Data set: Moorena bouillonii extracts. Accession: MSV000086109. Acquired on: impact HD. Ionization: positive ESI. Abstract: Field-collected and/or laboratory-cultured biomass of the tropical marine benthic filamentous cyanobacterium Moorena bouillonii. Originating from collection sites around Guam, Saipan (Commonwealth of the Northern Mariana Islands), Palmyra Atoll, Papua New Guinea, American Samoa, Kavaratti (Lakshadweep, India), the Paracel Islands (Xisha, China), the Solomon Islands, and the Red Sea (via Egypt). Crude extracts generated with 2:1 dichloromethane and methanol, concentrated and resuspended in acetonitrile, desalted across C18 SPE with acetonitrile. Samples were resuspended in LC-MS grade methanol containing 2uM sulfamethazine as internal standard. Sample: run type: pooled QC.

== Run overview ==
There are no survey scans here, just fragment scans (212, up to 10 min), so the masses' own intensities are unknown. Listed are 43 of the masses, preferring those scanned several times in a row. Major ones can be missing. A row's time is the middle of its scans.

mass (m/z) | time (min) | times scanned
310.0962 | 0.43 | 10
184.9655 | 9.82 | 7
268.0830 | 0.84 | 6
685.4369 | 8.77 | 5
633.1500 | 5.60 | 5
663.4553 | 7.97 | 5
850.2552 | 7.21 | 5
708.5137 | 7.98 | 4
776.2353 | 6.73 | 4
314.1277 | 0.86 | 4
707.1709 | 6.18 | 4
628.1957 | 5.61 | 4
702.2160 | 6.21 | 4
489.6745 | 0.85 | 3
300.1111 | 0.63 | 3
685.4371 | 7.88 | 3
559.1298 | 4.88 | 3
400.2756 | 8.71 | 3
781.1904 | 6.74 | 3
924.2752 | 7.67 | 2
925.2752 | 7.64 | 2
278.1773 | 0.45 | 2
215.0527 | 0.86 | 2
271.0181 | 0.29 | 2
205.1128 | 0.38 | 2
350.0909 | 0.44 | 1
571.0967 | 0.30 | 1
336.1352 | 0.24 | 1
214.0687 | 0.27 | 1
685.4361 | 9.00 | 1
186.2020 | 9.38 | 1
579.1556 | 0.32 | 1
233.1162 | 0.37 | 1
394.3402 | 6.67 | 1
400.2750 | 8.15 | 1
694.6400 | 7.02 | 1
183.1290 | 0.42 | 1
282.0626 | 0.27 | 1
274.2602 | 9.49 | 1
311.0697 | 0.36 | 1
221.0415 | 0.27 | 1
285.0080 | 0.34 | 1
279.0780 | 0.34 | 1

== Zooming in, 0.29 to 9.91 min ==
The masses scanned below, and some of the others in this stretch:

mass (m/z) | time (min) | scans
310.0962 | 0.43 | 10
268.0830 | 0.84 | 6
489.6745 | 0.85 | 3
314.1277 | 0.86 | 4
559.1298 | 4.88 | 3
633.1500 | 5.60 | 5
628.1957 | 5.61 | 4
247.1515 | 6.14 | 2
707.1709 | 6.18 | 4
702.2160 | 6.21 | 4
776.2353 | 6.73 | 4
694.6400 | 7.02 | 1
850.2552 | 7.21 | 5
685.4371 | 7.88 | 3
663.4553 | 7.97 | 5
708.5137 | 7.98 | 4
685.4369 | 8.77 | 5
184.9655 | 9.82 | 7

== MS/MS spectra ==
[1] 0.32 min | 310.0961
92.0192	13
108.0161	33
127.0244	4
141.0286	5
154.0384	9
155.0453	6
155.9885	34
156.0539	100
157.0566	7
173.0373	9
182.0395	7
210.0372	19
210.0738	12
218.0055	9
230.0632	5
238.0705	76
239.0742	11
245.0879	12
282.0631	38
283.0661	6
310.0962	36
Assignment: Precursor loses C2H4 to 282.0631. No confident formula. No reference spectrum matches.

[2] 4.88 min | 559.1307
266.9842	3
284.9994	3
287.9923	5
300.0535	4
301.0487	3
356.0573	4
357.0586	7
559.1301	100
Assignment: Ion formula probably C26H25ClN6NaO3S+. This scan alone may not settle the call.
Chance of each structure for C26H25ClN6O3S [M+Na]+: N#CCCN(C1CCCC1)S(=O)(=O)c1ccc(Nc2ncc3c(n2)-c2ccc(Cl)cc2NC(=O)C3)cc1: 0.08; [C-]#[N+]CCN(C1CCCC1)S(=O)(=O)c1ccc(Nc2ncc3c(n2)-c2ccc(Cl)cc2NC(=O)C3)cc1: 0.03; something else: 0.89
Assigned peaks: m/z 357.0586 C22H13O3S+; m/z 559.1301 precursor

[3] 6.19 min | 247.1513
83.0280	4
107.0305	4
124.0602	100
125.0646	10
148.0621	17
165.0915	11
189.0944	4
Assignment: No confident formula. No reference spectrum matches.

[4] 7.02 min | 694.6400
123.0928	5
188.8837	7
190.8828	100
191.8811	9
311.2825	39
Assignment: Reads as inorganic or metal-containing ion.

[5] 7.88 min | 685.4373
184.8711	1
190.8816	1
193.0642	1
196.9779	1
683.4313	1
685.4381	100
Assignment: Composition C42H63NaO4P+; not identified further. This ion alone may not settle the call.

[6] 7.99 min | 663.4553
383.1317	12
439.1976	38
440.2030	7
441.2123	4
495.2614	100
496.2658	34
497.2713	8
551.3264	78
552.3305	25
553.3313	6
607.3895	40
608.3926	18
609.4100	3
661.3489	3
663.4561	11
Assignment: Composition C42H64O4P+; not identified further. This scan alone may not settle the call.

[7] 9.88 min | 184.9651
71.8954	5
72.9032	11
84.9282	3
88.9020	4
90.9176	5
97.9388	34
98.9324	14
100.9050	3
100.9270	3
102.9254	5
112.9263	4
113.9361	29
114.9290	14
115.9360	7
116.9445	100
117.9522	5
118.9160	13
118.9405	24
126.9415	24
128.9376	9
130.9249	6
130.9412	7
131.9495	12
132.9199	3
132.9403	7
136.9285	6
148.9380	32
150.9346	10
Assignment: Reads as inorganic or metal-containing ion.

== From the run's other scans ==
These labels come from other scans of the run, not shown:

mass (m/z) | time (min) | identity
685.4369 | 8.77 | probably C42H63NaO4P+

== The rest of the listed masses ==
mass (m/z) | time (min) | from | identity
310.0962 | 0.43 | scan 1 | unlabelled
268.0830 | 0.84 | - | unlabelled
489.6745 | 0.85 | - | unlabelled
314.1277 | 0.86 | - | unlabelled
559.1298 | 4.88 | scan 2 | tentatively C26H25ClN6NaO3S+
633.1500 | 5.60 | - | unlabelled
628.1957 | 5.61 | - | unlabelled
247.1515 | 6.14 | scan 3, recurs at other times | unlabelled (perhaps background, or a peak's tail)
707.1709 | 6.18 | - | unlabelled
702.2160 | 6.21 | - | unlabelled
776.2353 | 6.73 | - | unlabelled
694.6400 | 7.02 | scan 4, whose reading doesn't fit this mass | unlabelled
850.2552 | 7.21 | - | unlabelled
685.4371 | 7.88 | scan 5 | probably C42H63NaO4P+
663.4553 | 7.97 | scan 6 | probably C42H64O4P+
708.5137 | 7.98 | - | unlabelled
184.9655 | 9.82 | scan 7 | probably an inorganic or metal-containing ion